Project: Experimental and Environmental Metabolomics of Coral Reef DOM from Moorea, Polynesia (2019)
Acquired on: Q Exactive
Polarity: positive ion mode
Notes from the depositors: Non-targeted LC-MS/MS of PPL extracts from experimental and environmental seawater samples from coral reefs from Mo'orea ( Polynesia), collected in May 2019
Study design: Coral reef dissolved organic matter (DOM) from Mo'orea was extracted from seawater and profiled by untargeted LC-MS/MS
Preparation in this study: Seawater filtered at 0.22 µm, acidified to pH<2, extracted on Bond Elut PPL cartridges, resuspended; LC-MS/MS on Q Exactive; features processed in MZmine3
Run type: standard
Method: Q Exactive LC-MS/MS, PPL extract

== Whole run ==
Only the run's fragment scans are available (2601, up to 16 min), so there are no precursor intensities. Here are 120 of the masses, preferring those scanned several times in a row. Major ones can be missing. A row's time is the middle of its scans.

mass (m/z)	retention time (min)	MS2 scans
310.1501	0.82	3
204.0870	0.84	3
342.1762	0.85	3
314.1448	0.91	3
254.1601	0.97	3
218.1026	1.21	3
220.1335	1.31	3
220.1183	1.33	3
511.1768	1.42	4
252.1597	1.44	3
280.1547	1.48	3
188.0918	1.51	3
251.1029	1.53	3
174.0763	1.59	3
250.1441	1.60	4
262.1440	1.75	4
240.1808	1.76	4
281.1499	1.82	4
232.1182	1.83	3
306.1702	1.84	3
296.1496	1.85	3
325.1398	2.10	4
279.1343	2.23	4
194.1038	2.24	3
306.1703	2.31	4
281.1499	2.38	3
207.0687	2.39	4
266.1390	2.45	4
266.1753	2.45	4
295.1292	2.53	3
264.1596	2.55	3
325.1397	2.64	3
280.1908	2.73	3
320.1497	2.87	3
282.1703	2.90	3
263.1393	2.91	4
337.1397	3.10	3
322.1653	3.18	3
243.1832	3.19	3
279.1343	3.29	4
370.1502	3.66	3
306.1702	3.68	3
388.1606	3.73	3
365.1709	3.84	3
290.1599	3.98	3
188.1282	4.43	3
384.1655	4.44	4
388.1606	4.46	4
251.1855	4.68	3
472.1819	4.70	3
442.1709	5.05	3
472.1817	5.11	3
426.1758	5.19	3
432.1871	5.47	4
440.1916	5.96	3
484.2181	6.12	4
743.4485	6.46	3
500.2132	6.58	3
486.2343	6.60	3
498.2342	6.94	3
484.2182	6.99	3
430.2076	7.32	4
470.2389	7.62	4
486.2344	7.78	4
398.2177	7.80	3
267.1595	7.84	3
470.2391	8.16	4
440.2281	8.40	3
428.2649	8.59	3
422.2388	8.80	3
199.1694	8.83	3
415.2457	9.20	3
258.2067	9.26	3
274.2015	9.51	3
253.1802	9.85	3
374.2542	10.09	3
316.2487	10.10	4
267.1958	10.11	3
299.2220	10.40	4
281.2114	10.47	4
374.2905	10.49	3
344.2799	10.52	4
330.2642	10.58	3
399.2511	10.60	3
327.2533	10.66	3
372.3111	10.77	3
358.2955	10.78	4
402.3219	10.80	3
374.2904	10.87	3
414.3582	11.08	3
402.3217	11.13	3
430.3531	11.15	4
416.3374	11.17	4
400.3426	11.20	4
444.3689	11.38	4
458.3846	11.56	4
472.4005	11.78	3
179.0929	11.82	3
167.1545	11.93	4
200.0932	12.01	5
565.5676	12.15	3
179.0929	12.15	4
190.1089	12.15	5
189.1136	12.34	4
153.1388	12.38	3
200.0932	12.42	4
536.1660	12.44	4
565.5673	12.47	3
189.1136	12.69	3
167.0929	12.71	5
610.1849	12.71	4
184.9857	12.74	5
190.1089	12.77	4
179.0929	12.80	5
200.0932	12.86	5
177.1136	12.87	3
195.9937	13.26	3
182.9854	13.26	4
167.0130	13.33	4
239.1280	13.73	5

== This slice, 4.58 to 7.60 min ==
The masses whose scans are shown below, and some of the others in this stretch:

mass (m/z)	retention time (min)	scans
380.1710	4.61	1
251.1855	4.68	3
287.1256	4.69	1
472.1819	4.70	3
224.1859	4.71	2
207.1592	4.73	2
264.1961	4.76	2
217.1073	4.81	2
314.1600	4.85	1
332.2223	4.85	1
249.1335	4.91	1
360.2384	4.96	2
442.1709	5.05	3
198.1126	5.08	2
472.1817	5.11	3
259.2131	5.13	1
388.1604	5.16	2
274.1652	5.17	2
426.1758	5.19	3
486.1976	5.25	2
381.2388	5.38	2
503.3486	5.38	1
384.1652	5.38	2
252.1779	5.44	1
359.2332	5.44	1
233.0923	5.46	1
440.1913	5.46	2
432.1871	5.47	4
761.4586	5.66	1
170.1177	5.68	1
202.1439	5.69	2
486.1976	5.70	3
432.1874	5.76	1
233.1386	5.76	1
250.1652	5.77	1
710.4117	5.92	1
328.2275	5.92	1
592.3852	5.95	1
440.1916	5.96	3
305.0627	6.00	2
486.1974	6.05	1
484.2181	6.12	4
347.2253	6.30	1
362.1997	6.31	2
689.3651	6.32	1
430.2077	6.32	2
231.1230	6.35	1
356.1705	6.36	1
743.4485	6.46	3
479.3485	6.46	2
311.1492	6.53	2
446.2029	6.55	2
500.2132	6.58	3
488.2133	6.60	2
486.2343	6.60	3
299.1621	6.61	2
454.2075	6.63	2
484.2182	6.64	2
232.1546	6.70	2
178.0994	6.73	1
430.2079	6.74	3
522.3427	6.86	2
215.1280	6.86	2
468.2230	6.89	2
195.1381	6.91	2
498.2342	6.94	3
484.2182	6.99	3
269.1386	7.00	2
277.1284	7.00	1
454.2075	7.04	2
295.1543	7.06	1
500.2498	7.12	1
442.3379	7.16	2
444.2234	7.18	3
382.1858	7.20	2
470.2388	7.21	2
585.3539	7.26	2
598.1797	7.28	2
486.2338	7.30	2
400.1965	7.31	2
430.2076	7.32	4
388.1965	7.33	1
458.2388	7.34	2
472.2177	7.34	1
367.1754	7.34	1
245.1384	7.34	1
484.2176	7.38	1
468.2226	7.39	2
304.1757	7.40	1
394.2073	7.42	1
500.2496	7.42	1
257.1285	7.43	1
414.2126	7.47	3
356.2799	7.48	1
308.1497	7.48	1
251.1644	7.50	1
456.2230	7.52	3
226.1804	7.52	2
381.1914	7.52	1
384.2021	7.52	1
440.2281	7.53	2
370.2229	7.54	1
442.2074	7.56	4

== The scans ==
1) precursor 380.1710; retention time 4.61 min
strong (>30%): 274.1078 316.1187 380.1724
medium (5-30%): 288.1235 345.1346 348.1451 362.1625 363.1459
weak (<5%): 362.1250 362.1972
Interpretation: Fragment formulas: 316.1187 C17H18NO5+, 274.1078 C15H16NO4+. The ion is C19H26NO7+. Confidence 0.99.

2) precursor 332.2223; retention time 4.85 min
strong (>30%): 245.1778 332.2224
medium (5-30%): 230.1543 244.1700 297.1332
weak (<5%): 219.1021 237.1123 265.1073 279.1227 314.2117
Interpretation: Peaks explained: 244.1700 C16H22NO+, 230.1543 C15H20NO+. The ion is C20H30NO3+. Confidence 0.97.

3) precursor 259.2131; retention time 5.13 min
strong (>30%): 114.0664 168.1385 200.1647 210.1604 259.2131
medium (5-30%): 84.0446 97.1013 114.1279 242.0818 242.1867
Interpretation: Fragment formulas: 168.1385 C10H18NO+, 114.0664 C4H8N3O+. Ion C12H27N4O2+, likely [M+H]+ of C12H26N4O2; structure open. Confidence 0.80.

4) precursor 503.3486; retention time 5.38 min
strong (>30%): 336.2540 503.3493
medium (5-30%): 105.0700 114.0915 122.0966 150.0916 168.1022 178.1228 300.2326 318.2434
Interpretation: Fragment formulas: 336.2540 C20H34NO3+, 318.2434 C20H32NO2+, 178.1228 C11H16NO+, 168.1022 C9H14NO2+, 150.0916 C9H12NO+, 105.0700 C8H9+. The ion is C29H47N2O5+. Confidence 0.97.

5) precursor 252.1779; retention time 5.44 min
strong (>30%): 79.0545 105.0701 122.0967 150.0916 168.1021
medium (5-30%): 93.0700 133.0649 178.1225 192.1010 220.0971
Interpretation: Low-mass fragments fit 122.0967 C8H12N+, 105.0701 C8H9+, 93.0700 C7H9+, 79.0545 C6H7+. No confident formula. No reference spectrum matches.

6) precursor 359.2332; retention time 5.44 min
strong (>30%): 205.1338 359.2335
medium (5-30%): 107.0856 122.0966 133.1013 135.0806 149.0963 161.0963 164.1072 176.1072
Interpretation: Assigned ions: 205.1338 C12H17N2O+, 164.1072 C10H14NO+, 161.0963 C11H13O+, 149.0963 C10H13O+, 135.0806 C9H11O+, 133.1013 C10H13+. The ion is C21H31N2O3+. Confidence 0.93.

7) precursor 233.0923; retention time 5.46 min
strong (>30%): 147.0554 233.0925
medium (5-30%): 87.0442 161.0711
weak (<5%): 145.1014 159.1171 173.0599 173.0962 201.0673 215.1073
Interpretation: Assigned ions: 147.0554 C8H7N2O+, 87.0442 C4H7O2+. Ion C12H13N2O3+, likely [M+H]+ of C12H12N2O3; structure open. Confidence 0.97.
Ranked candidates for C12H12N2O3 [M+H]+:
methyl 3-(4-oxoquinazolin-3-yl)propanoate, COC(=O)CCn1cnc2ccccc2c1=O, p=23%
other, p=77%

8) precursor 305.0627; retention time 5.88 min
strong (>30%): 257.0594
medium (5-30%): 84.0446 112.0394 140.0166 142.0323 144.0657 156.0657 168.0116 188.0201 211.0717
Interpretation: Peaks explained: 257.0594 C10H13N2O4S+, 140.0166 C6H6NOS+. The ion is C11H17N2O4S2+. Confidence 0.91.

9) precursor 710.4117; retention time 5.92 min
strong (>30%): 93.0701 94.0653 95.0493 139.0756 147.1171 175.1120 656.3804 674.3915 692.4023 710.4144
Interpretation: Fragment formulas: 692.4023 C37H58NO11+, 674.3915 C37H56NO10+, 656.3804 C37H54NO9+, 93.0701 C7H9+. The ion is C37H60NO12+. Confidence 0.97.

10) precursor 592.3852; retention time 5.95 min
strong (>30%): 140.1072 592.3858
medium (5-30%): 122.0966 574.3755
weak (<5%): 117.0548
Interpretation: Peaks explained: 574.3755 C33H52NO7+, 140.1072 C8H14NO+, 122.0966 C8H12N+. The ion is C33H54NO8+. Confidence 0.91.

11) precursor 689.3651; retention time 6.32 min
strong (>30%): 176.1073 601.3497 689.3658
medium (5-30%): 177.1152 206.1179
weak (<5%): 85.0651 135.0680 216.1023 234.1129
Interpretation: Ion formula probably C35H50N6NaO7+. This ion alone may not settle the call. Confidence 0.53.

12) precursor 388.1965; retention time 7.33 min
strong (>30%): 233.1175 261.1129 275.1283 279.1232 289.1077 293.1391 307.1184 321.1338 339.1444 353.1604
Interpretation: Assigned ions: 321.1338 C17H21O6+, 293.1391 C16H21O5+. Ion C18H30NO8+, likely [M+NH4]+ of C18H26O8; structure open. Confidence 0.97.

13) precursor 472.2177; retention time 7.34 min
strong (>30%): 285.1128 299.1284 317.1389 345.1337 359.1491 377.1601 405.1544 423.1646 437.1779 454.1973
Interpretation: Ion C22H34NO10+, likely [M+NH4]+ of C22H30O10; structure open. Confidence 0.97.

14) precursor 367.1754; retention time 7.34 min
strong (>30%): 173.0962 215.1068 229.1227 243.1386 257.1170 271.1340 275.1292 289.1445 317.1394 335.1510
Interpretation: Fragment formulas: 317.1394 C18H21O5+, 289.1445 C17H21O4+, 271.1340 C17H19O3+, 243.1386 C16H19O2+, 229.1227 C15H17O2+, 215.1068 C14H15O2+. The ion is C19H27O7+. Confidence 1.00.

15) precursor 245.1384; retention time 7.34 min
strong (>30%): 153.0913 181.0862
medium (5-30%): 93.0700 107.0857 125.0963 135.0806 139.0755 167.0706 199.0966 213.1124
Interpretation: Losses from the precursor: C2H6O to 199.0966. Fragment formulas: 181.0862 C10H13O3+, 153.0913 C9H13O2+, 125.0963 C8H13O+. Tentatively dimethyl 4-oxodecanedioate, COC(=O)CCCCCC(=O)CCC(=O)OC or a related isomer (C12H20O5, [M+H]+). Confidence 0.52.
Ranked candidates for C12H20O5 [M+H]+:
dimethyl 4-oxodecanedioate, COC(=O)CCCCCC(=O)CCC(=O)OC, p=38%
dimethyl 5-oxodecanedioate, COC(=O)CCCCC(=O)CCCC(=O)OC, p=4%
dimethyl 2-(3-oxobutyl)hexanedioate, COC(=O)CCCC(CCC(C)=O)C(=O)OC, p=3%
other, p=55%

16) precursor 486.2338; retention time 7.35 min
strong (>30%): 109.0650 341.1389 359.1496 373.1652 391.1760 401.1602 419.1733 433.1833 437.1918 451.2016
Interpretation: Peaks explained: 359.1496 C20H23O6+, 109.0650 C7H9O+. Ion C23H36NO10+, likely [M+NH4]+ of C23H32O10; structure open. Confidence 0.97.

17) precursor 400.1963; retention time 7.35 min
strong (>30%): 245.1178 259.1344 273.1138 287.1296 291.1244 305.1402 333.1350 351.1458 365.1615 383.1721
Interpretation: Ion C19H30NO8+, likely [M+NH4]+ of C19H26O8; structure open.

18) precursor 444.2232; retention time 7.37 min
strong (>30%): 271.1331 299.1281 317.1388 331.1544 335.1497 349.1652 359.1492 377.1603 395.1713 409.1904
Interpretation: Assigned product ions: 377.1603 C20H25O7+, 317.1388 C18H21O5+. Ion C21H34NO9+, likely [M+NH4]+ of C21H30O9; structure open. Confidence 0.92.

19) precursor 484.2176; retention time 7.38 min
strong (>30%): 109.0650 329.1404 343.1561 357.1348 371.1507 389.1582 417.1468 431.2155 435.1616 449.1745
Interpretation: Peaks explained: 357.1348 C20H21O6+, 109.0650 C7H9O+. The ion is C23H34NO10+.

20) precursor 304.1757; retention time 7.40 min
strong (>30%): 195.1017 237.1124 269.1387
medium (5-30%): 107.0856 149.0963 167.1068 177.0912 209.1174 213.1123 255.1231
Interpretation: Peaks explained: 269.1387 C14H21O5+, 237.1124 C13H17O4+, 195.1017 C11H15O3+. The ion is C14H26NO6+. Confidence 1.00.

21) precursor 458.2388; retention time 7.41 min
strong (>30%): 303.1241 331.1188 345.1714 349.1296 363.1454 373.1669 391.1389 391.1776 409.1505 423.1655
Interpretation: Ion C22H36NO9+, likely [M+NH4]+ of C22H32O9; structure open.

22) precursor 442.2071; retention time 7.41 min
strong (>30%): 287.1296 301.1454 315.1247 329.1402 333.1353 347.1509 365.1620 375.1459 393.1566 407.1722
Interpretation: Ion C21H32NO9+, likely [M+NH4]+ of C21H28O9; structure open.

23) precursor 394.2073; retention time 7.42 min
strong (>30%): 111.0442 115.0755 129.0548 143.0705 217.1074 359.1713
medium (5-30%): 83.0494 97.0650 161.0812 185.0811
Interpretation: Ion C17H32NO9+, likely [M+NH4]+ of C17H28O9; structure open. Confidence 1.00.

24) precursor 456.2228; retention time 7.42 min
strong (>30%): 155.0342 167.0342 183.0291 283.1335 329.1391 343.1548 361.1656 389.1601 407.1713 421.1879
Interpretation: Assigned ions: 389.1601 C21H25O7+, 361.1656 C20H25O6+, 329.1391 C19H21O5+, 183.0291 C8H7O5+, 167.0342 C8H7O4+, 155.0342 C7H7O4+. Ion C22H34NO9+, likely [M+NH4]+ of C22H30O9; structure open. Confidence 0.99.

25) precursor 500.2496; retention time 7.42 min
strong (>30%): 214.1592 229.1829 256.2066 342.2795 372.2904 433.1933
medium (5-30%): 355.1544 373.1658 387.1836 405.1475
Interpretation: Assigned ions: 373.1658 C21H25O6+, 256.2066 C18H26N+, 214.1592 C15H20N+. Ion formula probably C24H38NO10+. Confidence 0.72.

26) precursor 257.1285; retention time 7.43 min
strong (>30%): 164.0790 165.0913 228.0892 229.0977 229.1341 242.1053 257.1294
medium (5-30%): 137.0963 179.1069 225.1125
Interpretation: The ion is C15H17N2O2+. Confidence 1.00.

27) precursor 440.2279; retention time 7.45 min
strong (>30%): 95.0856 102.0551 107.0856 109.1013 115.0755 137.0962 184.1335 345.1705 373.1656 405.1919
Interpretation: Peaks explained: 405.1919 C22H29O7+, 137.0962 C9H13O+, 115.0755 C6H11O2+. The ion is C22H34NO8+. Confidence 0.97.

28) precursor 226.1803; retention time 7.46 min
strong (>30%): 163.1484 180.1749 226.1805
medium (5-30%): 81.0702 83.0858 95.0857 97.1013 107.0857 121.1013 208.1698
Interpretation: Assigned product ions: 180.1749 C12H22N+, 163.1484 C12H19+, 81.0702 C6H9+. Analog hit: Brassylic acid | O=C(O)CCCCCCCCCCCC(=O)O | [M+H-H2O]+ | delta -0.9840 | +HN -O. Ion formula C13H24NO2+. Reads as O replaced by NH (such as acid to amide). The link is tentative.

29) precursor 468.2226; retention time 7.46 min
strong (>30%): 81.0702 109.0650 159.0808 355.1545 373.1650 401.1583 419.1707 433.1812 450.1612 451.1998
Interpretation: Fragment formulas: 419.1707 C22H27O8+, 373.1650 C21H25O6+, 159.0808 C11H11O+, 81.0702 C6H9+. The ion is C23H34NO9+. Confidence 1.00.

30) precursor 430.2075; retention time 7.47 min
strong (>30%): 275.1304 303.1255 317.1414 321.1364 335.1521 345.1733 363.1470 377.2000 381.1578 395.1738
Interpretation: The ion is C20H32NO9+. This scan alone may not settle the call.

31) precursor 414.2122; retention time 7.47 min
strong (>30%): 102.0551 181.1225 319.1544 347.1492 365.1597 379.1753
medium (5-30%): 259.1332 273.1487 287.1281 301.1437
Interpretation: Fragment formulas: 379.1753 C20H27O7+, 347.1492 C19H23O6+, 181.1225 C11H17O2+. The ion is C20H32NO8+. Confidence 1.00.

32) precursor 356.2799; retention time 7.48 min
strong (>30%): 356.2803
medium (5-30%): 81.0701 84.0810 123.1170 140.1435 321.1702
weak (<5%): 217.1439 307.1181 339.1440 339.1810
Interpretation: Fragment formulas: 140.1435 C9H18N+, 123.1170 C9H15+, 84.0810 C5H10N+, 81.0701 C6H9+. Ion C20H38NO4+, likely [M+H]+ of C20H37NO4; structure open. Confidence 0.96. Likely class: Fatty Acyls.

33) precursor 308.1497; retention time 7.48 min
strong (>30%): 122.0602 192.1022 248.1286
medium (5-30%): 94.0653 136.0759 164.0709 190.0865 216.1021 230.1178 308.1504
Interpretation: Assigned product ions: 248.1286 C14H18NO3+, 192.1022 C11H14NO2+, 164.0709 C9H10NO2+, 122.0602 C7H8NO+. The ion is C16H22NO5+. Confidence 1.00.

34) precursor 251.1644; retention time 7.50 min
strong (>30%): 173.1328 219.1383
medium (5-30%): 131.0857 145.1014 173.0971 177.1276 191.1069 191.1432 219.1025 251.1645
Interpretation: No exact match. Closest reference: Methyl jasmonate, CCC=CCC1C(=O)CCC1CC(=O)OC ([M+H]+ 225.1485), shifted by +26.0157 (+C2H2). Ion C15H23O3+, neutral C15H22O3. Likely change: C2H2 more (two carbons and a double bond). The scaffold is a hypothesis.

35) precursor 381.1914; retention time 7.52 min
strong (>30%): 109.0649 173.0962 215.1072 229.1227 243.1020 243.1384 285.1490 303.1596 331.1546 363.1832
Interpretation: Fragments: 331.1546 C19H23O5+, 303.1596 C18H23O4+, 285.1490 C18H21O3+, 215.1072 C14H15O2+. Ion C20H29O7+, likely [M+H]+ of C20H28O7; structure open. Confidence 0.95.

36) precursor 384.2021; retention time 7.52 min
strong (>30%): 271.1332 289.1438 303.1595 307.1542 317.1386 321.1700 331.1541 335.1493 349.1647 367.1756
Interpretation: Peaks explained: 367.1756 C19H27O7+, 349.1647 C19H25O6+, 289.1438 C17H21O4+. Ion C19H30NO7+, likely [M+NH4]+ of C19H26O7; structure open. Confidence 0.97.

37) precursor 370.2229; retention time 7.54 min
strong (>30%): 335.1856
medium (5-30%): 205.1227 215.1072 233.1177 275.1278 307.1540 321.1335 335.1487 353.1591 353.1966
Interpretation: Assigned ions: 335.1856 C19H27O5+, 275.1278 C16H19O4+, 205.1227 C13H17O2+. Ion C19H32NO6+, likely [M+NH4]+ of C19H28O6; structure open. Confidence 0.97.

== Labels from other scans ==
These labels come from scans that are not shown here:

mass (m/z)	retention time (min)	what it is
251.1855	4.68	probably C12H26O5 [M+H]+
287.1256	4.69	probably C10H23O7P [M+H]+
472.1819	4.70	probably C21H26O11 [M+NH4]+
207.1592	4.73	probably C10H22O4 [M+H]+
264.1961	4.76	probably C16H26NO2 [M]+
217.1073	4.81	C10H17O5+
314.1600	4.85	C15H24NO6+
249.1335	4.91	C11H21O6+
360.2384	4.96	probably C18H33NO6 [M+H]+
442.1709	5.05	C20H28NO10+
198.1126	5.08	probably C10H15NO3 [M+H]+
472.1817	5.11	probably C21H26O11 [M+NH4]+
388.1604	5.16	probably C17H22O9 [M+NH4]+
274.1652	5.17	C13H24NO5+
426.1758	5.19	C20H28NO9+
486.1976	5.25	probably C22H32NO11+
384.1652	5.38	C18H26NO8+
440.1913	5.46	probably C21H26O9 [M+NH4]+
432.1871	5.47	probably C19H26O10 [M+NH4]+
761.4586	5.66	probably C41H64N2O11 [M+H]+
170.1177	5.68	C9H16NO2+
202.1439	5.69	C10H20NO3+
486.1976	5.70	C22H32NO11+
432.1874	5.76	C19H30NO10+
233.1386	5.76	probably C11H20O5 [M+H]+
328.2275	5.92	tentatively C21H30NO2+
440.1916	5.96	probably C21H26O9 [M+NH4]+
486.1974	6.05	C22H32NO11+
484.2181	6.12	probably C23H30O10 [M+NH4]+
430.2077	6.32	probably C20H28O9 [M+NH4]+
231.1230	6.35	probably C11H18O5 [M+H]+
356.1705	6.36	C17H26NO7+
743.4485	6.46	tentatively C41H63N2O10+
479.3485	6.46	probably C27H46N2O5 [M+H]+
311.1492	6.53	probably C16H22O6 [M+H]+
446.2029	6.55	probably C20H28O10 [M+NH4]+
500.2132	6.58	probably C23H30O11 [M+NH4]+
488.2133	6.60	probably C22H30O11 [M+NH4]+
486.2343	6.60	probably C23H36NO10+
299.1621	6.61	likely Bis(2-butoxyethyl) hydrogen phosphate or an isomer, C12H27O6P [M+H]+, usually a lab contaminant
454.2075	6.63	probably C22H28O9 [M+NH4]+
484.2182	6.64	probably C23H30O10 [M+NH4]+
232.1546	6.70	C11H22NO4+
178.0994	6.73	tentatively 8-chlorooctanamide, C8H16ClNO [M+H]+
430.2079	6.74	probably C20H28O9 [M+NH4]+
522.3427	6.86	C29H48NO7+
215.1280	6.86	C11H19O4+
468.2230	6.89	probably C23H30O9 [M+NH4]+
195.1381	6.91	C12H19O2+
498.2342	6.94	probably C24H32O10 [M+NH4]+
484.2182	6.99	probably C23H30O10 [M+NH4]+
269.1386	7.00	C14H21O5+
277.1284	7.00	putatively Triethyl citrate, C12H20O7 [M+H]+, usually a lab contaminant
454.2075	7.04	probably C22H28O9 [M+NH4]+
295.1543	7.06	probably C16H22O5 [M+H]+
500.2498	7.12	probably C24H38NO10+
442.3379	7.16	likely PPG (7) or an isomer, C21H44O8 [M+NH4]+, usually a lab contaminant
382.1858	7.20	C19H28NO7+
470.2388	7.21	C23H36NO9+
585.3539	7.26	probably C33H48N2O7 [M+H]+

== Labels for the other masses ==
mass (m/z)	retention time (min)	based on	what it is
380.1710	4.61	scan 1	C19H26NO7+
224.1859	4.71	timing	probably [M+NH4]+ of the molecule that gives 207.1592 (C10H22O4)
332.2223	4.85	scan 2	C20H30NO3+
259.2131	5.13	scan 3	probably C12H26N4O2 [M+H]+
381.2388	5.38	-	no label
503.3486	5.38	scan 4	C29H47N2O5+
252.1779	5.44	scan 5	no label
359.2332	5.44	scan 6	C21H31N2O3+
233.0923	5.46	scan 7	probably C12H12N2O3 [M+H]+
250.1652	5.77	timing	probably [M+NH4]+ of the molecule that gives 233.1386 (C11H20O5)
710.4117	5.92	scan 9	C37H60NO12+
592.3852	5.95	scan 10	C33H54NO8+
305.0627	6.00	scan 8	C11H17N2O4S2+
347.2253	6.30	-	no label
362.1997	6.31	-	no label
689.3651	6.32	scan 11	tentatively C35H50N6NaO7+
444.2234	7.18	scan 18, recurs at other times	probably C21H30O9 [M+NH4]+ (perhaps background, or a peak's tail)
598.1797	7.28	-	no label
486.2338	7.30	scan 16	probably C23H32O10 [M+NH4]+
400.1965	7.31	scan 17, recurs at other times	probably C19H26O8 [M+NH4]+ (perhaps background, or a peak's tail)
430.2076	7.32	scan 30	probably C20H32NO9+
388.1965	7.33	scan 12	probably C18H26O8 [M+NH4]+
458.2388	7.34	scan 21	probably C22H32O9 [M+NH4]+
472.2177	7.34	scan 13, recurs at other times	probably C22H30O10 [M+NH4]+ (perhaps background, or a peak's tail)
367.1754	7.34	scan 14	C19H27O7+
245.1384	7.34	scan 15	tentatively dimethyl 4-oxodecanedioate or an isomer, C12H20O5 [M+H]+
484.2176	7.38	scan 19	probably C23H34NO10+
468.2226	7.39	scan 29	C23H34NO9+
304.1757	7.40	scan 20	C14H26NO6+
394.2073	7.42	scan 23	probably C17H28O9 [M+NH4]+
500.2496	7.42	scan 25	tentatively C24H38NO10+
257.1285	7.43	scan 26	C15H17N2O2+
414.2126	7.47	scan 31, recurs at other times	C20H32NO8+ (perhaps background, or a peak's tail)
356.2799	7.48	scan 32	probably C20H37NO4 [M+H]+
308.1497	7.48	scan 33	C16H22NO5+
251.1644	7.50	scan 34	probably C15H22O3 [M+H]+
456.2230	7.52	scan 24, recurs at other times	probably C22H30O9 [M+NH4]+ (perhaps background, or a peak's tail)
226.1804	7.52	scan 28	C13H24NO2+
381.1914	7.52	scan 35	probably C20H28O7 [M+H]+
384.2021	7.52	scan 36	probably C19H26O7 [M+NH4]+
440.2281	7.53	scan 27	C22H34NO8+
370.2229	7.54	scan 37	probably C19H28O6 [M+NH4]+
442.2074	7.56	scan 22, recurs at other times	probably C21H28O9 [M+NH4]+ (perhaps background, or a peak's tail)

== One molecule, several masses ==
- At 4.73 min, 2 masses probably come from one molecule, C10H22O4: 207.1592 [M+H]+ and 224.1859 [M+NH4]+.
- At 5.76 min, 2 masses probably come from one molecule, C11H20O5: 233.1386 [M+H]+ and 250.1652 [M+NH4]+.